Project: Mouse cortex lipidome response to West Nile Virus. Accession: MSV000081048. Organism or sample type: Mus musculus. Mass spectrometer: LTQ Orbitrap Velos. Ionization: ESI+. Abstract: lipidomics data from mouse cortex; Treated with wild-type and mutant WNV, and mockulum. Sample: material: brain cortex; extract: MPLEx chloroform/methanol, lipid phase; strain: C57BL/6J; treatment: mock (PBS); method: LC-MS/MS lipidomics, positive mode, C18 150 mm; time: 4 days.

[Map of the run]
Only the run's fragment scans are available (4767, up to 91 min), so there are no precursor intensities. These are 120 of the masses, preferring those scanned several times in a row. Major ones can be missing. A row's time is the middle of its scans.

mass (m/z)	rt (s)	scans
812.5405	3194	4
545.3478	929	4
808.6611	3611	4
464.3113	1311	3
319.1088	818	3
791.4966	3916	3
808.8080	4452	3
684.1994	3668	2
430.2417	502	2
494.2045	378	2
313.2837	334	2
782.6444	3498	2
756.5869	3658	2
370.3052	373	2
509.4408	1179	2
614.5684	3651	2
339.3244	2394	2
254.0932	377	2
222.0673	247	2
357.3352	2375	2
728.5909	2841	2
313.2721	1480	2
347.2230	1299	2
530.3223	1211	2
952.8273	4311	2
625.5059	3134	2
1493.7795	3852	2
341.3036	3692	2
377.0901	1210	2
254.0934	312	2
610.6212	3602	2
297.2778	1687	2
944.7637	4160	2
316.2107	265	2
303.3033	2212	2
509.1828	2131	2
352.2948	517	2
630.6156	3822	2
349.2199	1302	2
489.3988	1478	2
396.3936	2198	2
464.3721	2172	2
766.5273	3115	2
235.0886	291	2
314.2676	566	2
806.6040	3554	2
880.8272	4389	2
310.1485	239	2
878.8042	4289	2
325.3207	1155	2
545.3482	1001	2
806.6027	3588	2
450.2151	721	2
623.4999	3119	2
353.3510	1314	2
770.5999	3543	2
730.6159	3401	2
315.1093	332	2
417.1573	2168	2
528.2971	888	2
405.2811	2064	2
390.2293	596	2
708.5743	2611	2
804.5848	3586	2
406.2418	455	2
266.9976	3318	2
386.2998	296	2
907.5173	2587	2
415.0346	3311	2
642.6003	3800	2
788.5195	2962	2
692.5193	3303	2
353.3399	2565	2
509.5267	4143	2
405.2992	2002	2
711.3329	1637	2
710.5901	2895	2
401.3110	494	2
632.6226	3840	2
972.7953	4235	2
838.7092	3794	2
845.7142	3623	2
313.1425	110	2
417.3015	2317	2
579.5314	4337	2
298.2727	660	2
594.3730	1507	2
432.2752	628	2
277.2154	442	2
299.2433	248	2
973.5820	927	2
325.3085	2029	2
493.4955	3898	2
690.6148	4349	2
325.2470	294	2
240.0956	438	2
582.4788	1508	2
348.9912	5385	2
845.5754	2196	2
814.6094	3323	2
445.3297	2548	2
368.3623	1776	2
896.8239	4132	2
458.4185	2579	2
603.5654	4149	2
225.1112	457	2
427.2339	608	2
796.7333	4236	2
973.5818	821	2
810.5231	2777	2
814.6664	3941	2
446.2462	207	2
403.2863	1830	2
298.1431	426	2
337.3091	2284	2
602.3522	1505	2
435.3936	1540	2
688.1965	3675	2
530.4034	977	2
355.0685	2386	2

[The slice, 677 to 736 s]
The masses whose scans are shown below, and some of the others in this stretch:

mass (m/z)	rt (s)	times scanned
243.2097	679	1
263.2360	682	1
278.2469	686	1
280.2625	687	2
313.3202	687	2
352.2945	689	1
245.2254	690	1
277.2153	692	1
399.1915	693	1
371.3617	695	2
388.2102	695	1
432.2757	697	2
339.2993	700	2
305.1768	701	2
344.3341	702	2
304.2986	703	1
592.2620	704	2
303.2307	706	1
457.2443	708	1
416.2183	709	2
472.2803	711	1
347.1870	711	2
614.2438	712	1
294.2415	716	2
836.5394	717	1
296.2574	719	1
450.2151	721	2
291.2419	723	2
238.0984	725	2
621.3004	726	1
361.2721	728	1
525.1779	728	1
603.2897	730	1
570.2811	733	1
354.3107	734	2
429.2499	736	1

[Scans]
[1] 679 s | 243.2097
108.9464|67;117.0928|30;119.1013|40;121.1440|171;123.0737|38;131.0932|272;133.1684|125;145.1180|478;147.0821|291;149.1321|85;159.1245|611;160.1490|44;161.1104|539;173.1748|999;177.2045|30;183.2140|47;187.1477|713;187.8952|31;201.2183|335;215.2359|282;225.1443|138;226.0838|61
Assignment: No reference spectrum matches. Formula: undetermined. Precursor loses C4H8 to 187.1477. Low-mass fragments fit 149.1321 C11H17+.

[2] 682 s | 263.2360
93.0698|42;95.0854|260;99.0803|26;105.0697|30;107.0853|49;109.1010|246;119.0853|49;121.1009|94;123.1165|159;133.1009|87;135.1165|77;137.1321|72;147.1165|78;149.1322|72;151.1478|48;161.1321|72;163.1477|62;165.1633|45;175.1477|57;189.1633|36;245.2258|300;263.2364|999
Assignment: Composition C18H31O+; not identified further. (p = 1.00).
Peaks: 93.0698 C7H9+ (C11H22O lost) | 95.0854 C7H11+ (C11H20O lost) | 99.0803 C6H11O+ (C12H20 lost) | 105.0697 C8H9+ (C10H22O lost) | 107.0853 C8H11+ (C10H20O lost) | 109.1010 C8H13+ (C10H18O lost) | 119.0853 C9H11+ (C9H20O lost) | 121.1009 C9H13+ (C9H18O lost) | 123.1165 C9H15+ (C9H16O lost) | 133.1009 C10H13+ (C8H18O lost) | 135.1165 C10H15+ (C8H16O lost) | 137.1321 C10H17+ (C8H14O lost) | 147.1165 C11H15+ (C7H16O lost) | 149.1322 C11H17+ (C7H14O lost) | 151.1478 C11H19+ (C7H12O lost) | 161.1321 C12H17+ (C6H14O lost) | 163.1477 C12H19+ (C6H12O lost) | 165.1633 C12H21+ (C6H10O lost) | 175.1477 C13H19+ (C5H12O lost) | 189.1633 C14H21+ (C4H10O lost) | 245.2258 C18H29+ (H2O lost) | 263.2364 C18H31O+ (precursor)

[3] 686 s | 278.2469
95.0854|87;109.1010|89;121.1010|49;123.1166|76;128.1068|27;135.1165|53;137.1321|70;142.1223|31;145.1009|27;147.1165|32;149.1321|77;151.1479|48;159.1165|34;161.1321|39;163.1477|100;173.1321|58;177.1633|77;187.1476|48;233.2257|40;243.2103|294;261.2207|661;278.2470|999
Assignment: Composition C18H32NO+; not identified further. (p = 0.98).
Peaks: 95.0854 C7H11+ (C11H21NO lost) | 109.1010 C8H13+ (C10H19NO lost) | 121.1010 C9H13+ (C9H19NO lost) | 123.1166 C9H15+ (C9H17NO lost) | 128.1068 C7H14NO+ (C11H18 lost) | 135.1165 C10H15+ (C8H17NO lost) | 137.1321 C10H17+ (C8H15NO lost) | 142.1223 C8H16NO+ (C10H16 lost) | 145.1009 C11H13+ | 147.1165 C11H15+ (C7H17NO lost) | 149.1321 C11H17+ (C7H15NO lost) | 151.1479 C11H19+ (C7H13NO lost) | 161.1321 C12H17+ (C6H15NO lost) | 163.1477 C12H19+ (C6H13NO lost) | 177.1633 C13H21+ (C5H11NO lost) | 233.2257 C17H29+ (CH3NO lost) | 243.2103 C18H27+ (H2O + NH3 lost) | 261.2207 C18H29O+ (NH3 lost) | 278.2470 C18H32NO+ (precursor)

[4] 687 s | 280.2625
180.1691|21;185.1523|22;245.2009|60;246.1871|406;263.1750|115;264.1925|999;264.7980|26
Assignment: Composition C18H34NO+; not identified further. This scan alone may not settle the call. Some main peaks are unassigned, so the spectrum may be mixed.

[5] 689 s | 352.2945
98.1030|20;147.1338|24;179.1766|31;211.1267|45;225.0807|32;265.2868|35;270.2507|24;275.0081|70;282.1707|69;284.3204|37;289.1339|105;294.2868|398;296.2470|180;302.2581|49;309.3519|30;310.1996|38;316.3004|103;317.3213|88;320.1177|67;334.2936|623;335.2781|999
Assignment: Best ion formula, uncertain: C20H38N3O2+. This scan alone may not settle the call. Some main peaks are unassigned, so the spectrum may be mixed.

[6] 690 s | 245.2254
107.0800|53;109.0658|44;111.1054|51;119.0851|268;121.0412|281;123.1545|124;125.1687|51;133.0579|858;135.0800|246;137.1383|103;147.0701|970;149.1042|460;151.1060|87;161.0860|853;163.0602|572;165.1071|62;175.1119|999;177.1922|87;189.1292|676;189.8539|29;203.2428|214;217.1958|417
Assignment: Composition C18H29+; not identified further. This scan alone may not settle the call. Some main peaks are unassigned, so the spectrum may be mixed.

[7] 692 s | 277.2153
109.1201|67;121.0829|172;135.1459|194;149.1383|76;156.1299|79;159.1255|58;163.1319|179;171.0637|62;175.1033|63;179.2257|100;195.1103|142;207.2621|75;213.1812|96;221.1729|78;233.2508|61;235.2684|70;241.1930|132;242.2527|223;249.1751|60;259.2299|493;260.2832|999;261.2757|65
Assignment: Best ion formula, uncertain: C18H29O2+. This scan alone may not settle the call. Some main peaks are unassigned, so the spectrum may be mixed.

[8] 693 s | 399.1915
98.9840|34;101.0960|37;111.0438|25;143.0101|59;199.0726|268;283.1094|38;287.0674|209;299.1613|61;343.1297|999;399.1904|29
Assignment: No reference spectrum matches. Candidate ion formulas, none certain: C20H32O6P+ 0.59; C25H28NaO3+ 0.09. The first would be C20H31O6P as [M+H]+. If C20H32O6P+: assigned ions: 343.1297 C16H24O6P+, 299.1613 C12H28O6P+, 287.0674 C12H16O6P+, 199.0726 C6H16O5P+, 143.0101 C2H8O5P+. Precursor loses C4H8 to 343.1297.

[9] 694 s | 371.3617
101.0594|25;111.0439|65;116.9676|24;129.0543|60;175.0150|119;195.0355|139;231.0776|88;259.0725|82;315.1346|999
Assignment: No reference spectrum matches. Formula: undetermined. Low-mass fragments fit 129.0543 C6H9O3+, 111.0439 C6H7O2+.

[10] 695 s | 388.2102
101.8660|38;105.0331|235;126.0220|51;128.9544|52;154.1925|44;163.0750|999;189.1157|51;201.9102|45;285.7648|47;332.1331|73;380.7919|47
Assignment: Composition C22H30NO5+; not identified further. This scan alone may not settle the call. (p = 0.98).
Peaks: 105.0331 C7H5O+ | 163.0750 C10H11O2+

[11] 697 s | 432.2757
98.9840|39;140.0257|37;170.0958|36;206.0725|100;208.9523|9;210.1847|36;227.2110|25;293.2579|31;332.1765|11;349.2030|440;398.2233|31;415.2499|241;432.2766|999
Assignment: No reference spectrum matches. Candidate ion formulas, none certain: C25H39ClN3O+ 0.53. The first would be C25H38ClN3O as [M+H]+. If C25H39ClN3O+: assigned product ions: 415.2499 C25H36ClN2O+, 349.2030 C20H30ClN2O+, 293.2579 C18H33N2O+, 227.2110 C13H27N2O+, 210.1847 C13H24NO+, 206.0725 C12H13ClN+, 170.0958 C12H12N+, 140.0257 C7H7ClN+. Precursor loses NH3 to 415.2499.

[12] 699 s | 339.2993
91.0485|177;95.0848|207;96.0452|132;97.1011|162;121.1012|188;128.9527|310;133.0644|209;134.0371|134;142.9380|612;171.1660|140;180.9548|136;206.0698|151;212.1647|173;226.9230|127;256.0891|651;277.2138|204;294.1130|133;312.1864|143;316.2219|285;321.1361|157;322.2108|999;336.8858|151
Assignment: Best ion formula, uncertain: C20H39N2O2+. This scan alone may not settle the call.

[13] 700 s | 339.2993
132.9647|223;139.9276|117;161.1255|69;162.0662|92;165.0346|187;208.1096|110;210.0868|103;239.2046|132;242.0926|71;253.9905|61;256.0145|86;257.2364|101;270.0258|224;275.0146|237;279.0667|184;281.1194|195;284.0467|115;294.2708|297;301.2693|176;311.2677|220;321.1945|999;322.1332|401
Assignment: Best ion formula, uncertain: C20H39N2O2+. This scan alone may not settle the call. Some main peaks are unassigned, so the spectrum may be mixed.

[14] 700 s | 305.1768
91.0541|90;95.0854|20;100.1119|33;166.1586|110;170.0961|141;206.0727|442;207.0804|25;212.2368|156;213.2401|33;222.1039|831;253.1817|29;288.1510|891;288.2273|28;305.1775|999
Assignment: Ion C18H26ClN2+, likely [M+H]+ of C18H25ClN2; structure open. (p = 0.85).
Peaks: 91.0541 C7H7+ | 166.1586 C11H20N+ (C7H6ClN lost) | 170.0961 C12H12N+ (C6H14ClN lost) | 206.0727 C12H13ClN+ (C6H13N lost) | 222.1039 C13H17ClN+ (C5H9N lost) | 288.1510 C18H23ClN+ (NH3 lost) | 305.1775 C18H26ClN2+ (precursor)

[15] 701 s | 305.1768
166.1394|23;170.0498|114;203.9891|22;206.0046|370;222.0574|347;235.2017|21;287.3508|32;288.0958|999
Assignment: Composition C18H26ClN2+; not identified further. This scan alone may not settle the call. Some main peaks are unassigned, so the spectrum may be mixed.

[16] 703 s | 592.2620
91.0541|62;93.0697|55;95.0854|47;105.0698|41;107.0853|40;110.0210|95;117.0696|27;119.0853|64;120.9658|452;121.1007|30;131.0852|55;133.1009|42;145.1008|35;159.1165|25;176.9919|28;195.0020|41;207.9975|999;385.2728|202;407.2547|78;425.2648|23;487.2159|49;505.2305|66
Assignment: A weak lead: LPS 22:6, C28H44NO9P, [M+Na]+. (p = 0.50).
Peaks: 91.0541 C7H7+ | 93.0697 C7H9+ | 95.0854 C7H11+ | 105.0698 C8H9+ | 110.0210 C3H5NNaO2+ | 119.0853 C9H11+ | 131.0852 C10H11+ | 133.1009 C10H13+ | 195.0020 C3H9NaO6P+ | 207.9975 C3H8NNaO6P+ | 385.2728 C25H37O3+ | 505.2305 C25H39NaO7P+ (C3H5NO2 lost)

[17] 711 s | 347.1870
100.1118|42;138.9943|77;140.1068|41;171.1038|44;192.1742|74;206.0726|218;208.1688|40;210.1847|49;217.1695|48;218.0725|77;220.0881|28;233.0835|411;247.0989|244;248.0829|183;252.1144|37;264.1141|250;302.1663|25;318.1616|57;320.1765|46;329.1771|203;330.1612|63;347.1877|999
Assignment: Ion C20H28ClN2O+, likely [M+H]+ of C20H27ClN2O; structure open. (p = 0.86).
Peaks: 100.1118 C6H14N+ | 138.9943 C7H4ClO+ | 140.1068 C8H14NO+ | 171.1038 C12H13N+• | 192.1742 C13H22N+ (C7H6ClNO lost) | 206.0726 C12H13ClN+ (C8H15NO lost) | 208.1688 C13H22NO+ (C7H6ClN lost) | 210.1847 C13H24NO+ (C7H4ClN lost) | 217.1695 C14H21N2+ (C6H7ClO lost) | 218.0725 C13H13ClN+ (C7H15NO lost) | 220.0881 C13H15ClN+ (C7H13NO lost) | 233.0835 C13H14ClN2+ (C7H14O lost) | 247.0989 C14H16ClN2+ (C6H12O lost) | 248.0829 C14H15ClNO+ (C6H13N lost) | 252.1144 C14H19ClNO+ (C6H9N lost) | 264.1141 C15H19ClNO+ (C5H9N lost) | 302.1663 C19H25ClN+ (CH3NO lost) | 318.1616 C19H25ClNO+ (CH3N lost) | 320.1765 C19H27ClNO+ (HCN lost) | 329.1771 C20H26ClN2+ (H2O lost) | 330.1612 C20H25ClNO+ (NH3 lost) | 347.1877 C20H28ClN2O+ (precursor)

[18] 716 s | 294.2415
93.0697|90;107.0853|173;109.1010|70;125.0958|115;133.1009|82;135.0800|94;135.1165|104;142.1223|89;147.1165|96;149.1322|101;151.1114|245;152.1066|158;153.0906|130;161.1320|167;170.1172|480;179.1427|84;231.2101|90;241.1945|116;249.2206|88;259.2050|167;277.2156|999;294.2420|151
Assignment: Composition C18H32NO2+; not identified further. (p = 0.98).
Peaks: 93.0697 C7H9+ | 107.0853 C8H11+ (C10H21NO2 lost) | 109.1010 C8H13+ (C10H19NO2 lost) | 125.0958 C8H13O+ (C10H19NO lost) | 133.1009 C10H13+ (C8H19NO2 lost) | 135.0800 C9H11O+ (C9H21NO lost) | 135.1165 C10H15+ (C8H17NO2 lost) | 142.1223 C8H16NO+ (C10H16O lost) | 147.1165 C11H15+ (C7H17NO2 lost) | 149.1322 C11H17+ (C7H15NO2 lost) | 151.1114 C10H15O+ (C8H17NO lost) | 152.1066 C9H14NO+ (C9H18O lost) | 153.0906 C9H13O2+ (C9H19N lost) | 161.1320 C12H17+ (C6H15NO2 lost) | 170.1172 C9H16NO2+ (C9H16 lost) | 179.1427 C12H19O+ (C6H13NO lost) | 231.2101 C17H27+ (CH5NO2 lost) | 241.1945 C18H25+ (2 H2O + NH3 lost) | 249.2206 C17H29O+ (CH3NO lost) | 259.2050 C18H27O+ (H2O + NH3 lost) | 277.2156 C18H29O2+ (NH3 lost) | 294.2420 C18H32NO2+ (precursor)

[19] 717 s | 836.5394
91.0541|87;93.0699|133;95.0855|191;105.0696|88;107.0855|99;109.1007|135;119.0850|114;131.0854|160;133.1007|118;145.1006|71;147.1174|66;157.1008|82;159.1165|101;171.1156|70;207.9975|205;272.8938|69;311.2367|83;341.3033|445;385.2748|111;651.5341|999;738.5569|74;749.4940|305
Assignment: phosphatidylserine; PS 40:6; C46H78NO10P; [M+H]+.
Peaks: 91.0541 C7H7+ | 93.0699 C7H9+ | 95.0855 C7H11+ | 105.0696 C8H9+ | 107.0855 C8H11+ | 109.1007 C8H13+ | 119.0850 C9H11+ | 131.0854 C10H11+ | 133.1007 C10H13+ | 145.1006 C11H13+ | 147.1174 C11H15+ | 157.1008 C12H13+ | 159.1165 C12H15+ | 171.1156 C13H15+ | 311.2367 C22H31O+ | 341.3033 C21H41O3+ | 385.2748 C25H37O3+

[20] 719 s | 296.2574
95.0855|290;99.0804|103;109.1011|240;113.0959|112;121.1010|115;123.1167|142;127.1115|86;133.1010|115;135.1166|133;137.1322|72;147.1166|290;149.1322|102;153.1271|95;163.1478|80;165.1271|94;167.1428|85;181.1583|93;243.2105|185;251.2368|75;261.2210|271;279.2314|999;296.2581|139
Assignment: Composition C18H34NO2+; not identified further. (p = 1.00).
Peaks: 95.0855 C7H11+ | 99.0804 C6H11O+ (C12H23NO lost) | 109.1011 C8H13+ (C10H21NO2 lost) | 113.0959 C7H13O+ (C11H21NO lost) | 121.1010 C9H13+ (C9H21NO2 lost) | 123.1167 C9H15+ (C9H19NO2 lost) | 127.1115 C8H15O+ (C10H19NO lost) | 133.1010 C10H13+ | 135.1166 C10H15+ (C8H19NO2 lost) | 137.1322 C10H17+ (C8H17NO2 lost) | 147.1166 C11H15+ | 149.1322 C11H17+ (C7H17NO2 lost) | 153.1271 C10H17O+ (C8H17NO lost) | 163.1478 C12H19+ (C6H15NO2 lost) | 165.1271 C11H17O+ (C7H17NO lost) | 167.1428 C11H19O+ (C7H15NO lost) | 181.1583 C12H21O+ (C6H13NO lost) | 243.2105 C18H27+ (2 H2O + NH3 lost) | 251.2368 C17H31O+ (CH3NO lost) | 261.2210 C18H29O+ (H2O + NH3 lost) | 279.2314 C18H31O2+ (NH3 lost) | 296.2581 C18H34NO2+ (precursor)

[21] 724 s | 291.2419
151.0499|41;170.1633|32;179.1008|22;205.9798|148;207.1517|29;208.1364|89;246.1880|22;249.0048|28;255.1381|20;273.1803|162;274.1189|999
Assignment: Composition C18H31N2O+; not identified further. This scan alone may not settle the call. Some main peaks are unassigned, so the spectrum may be mixed.

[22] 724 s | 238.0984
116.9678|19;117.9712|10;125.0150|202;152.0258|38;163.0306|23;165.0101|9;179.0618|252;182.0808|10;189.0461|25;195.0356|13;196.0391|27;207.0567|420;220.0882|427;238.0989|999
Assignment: Neutral formula C13H16ClNO ([M+H]+); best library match Ketamine, SMILES N(C)C1(c2ccccc2Cl)CCCCC1=O.
Peaks: 125.0150 C7H6Cl+ chlorobenzyl | 152.0258 C8H7ClN+ (C5H10O lost) | 163.0306 C10H8Cl+ (C3H9NO lost) | 179.0618 C11H12Cl+ (C2H5NO lost) | 189.0461 C12H10Cl+ | 207.0567 C12H12ClO+ (CH5N lost) | 220.0882 C13H15ClN+ (H2O lost) | 238.0989 C13H17ClNO+ (precursor)

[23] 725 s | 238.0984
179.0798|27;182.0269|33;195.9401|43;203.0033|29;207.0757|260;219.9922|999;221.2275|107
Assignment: Composition C13H17ClNO+; not identified further. This scan alone may not settle the call. Some main peaks are unassigned, so the spectrum may be mixed.

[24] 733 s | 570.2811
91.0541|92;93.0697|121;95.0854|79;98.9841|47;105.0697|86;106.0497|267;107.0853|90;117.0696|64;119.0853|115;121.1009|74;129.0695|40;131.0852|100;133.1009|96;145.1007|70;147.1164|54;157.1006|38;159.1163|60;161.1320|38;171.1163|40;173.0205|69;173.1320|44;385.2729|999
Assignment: Lipid LPS 22:6 (C28H44NO9P, [M+H]+), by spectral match. The chain is known only by its carbons and double bonds.
Peaks: 91.0541 C7H7+ | 93.0697 C7H9+ | 95.0854 C7H11+ | 98.9841 H4O4P+ | 105.0697 C8H9+ | 106.0497 C3H8NO3+ | 107.0853 C8H11+ | 117.0696 C9H9+ | 119.0853 C9H11+ | 121.1009 C9H13+ | 129.0695 C10H9+ | 131.0852 C10H11+ | 133.1009 C10H13+ | 145.1007 C11H13+ | 147.1164 C11H15+ | 157.1006 C12H13+ | 159.1163 C12H15+ | 161.1320 C12H17+ | 171.1163 C13H15+ | 173.0205 C3H10O6P+ | 173.1320 C13H17+ | 385.2729 C25H37O3+ (C3H8NO6P lost)

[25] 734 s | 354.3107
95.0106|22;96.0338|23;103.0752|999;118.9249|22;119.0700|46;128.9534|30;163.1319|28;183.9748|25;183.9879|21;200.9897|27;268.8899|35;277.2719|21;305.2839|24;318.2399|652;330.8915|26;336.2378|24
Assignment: Reads as siloxane background ion. This scan alone may not settle the call. (p = 0.93)

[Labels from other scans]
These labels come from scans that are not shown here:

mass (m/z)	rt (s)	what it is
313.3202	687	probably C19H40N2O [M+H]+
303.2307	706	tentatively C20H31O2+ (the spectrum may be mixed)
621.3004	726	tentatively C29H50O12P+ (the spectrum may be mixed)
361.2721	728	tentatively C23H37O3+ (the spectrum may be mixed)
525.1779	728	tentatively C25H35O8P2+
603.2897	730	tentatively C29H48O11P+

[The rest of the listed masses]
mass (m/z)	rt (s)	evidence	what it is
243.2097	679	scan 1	unknown
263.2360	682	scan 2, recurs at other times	C18H31O+ (perhaps background, or a peak's tail)
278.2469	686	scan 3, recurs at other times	C18H32NO+ (perhaps background, or a peak's tail)
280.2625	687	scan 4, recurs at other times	probably C18H34NO+ (the spectrum may be mixed) (perhaps background, or a peak's tail)
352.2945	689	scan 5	tentatively C20H38N3O2+ (the spectrum may be mixed)
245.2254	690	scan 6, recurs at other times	probably C18H29+ (the spectrum may be mixed) (perhaps background, or a peak's tail)
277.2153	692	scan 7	tentatively C18H29O2+ (the spectrum may be mixed)
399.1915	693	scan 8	unknown
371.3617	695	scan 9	unknown
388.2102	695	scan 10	probably C22H30NO5+
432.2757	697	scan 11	unknown
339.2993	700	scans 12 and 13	tentatively C20H39N2O2+
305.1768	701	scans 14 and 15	probably C18H25ClN2 [M+H]+
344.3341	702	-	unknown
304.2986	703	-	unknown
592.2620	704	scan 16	tentatively LPS 22:6, C28H44NO9P [M+Na]+
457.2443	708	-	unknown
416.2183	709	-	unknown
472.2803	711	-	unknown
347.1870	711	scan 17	probably C20H27ClN2O [M+H]+
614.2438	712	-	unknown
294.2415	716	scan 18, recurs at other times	C18H32NO2+ (perhaps background, or a peak's tail)
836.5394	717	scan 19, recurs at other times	PS 40:6, C46H78NO10P [M+H]+ (perhaps background, or a peak's tail)
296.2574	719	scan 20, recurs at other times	C18H34NO2+ (perhaps background, or a peak's tail)
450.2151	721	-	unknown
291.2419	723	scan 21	probably C18H31N2O+ (the spectrum may be mixed)
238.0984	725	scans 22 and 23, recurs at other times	putatively Ketamine, C13H16ClNO [M+H]+ (perhaps background, or a peak's tail)
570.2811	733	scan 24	putatively LPS 22:6, C28H44NO9P [M+H]+
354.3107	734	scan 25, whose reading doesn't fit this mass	unknown
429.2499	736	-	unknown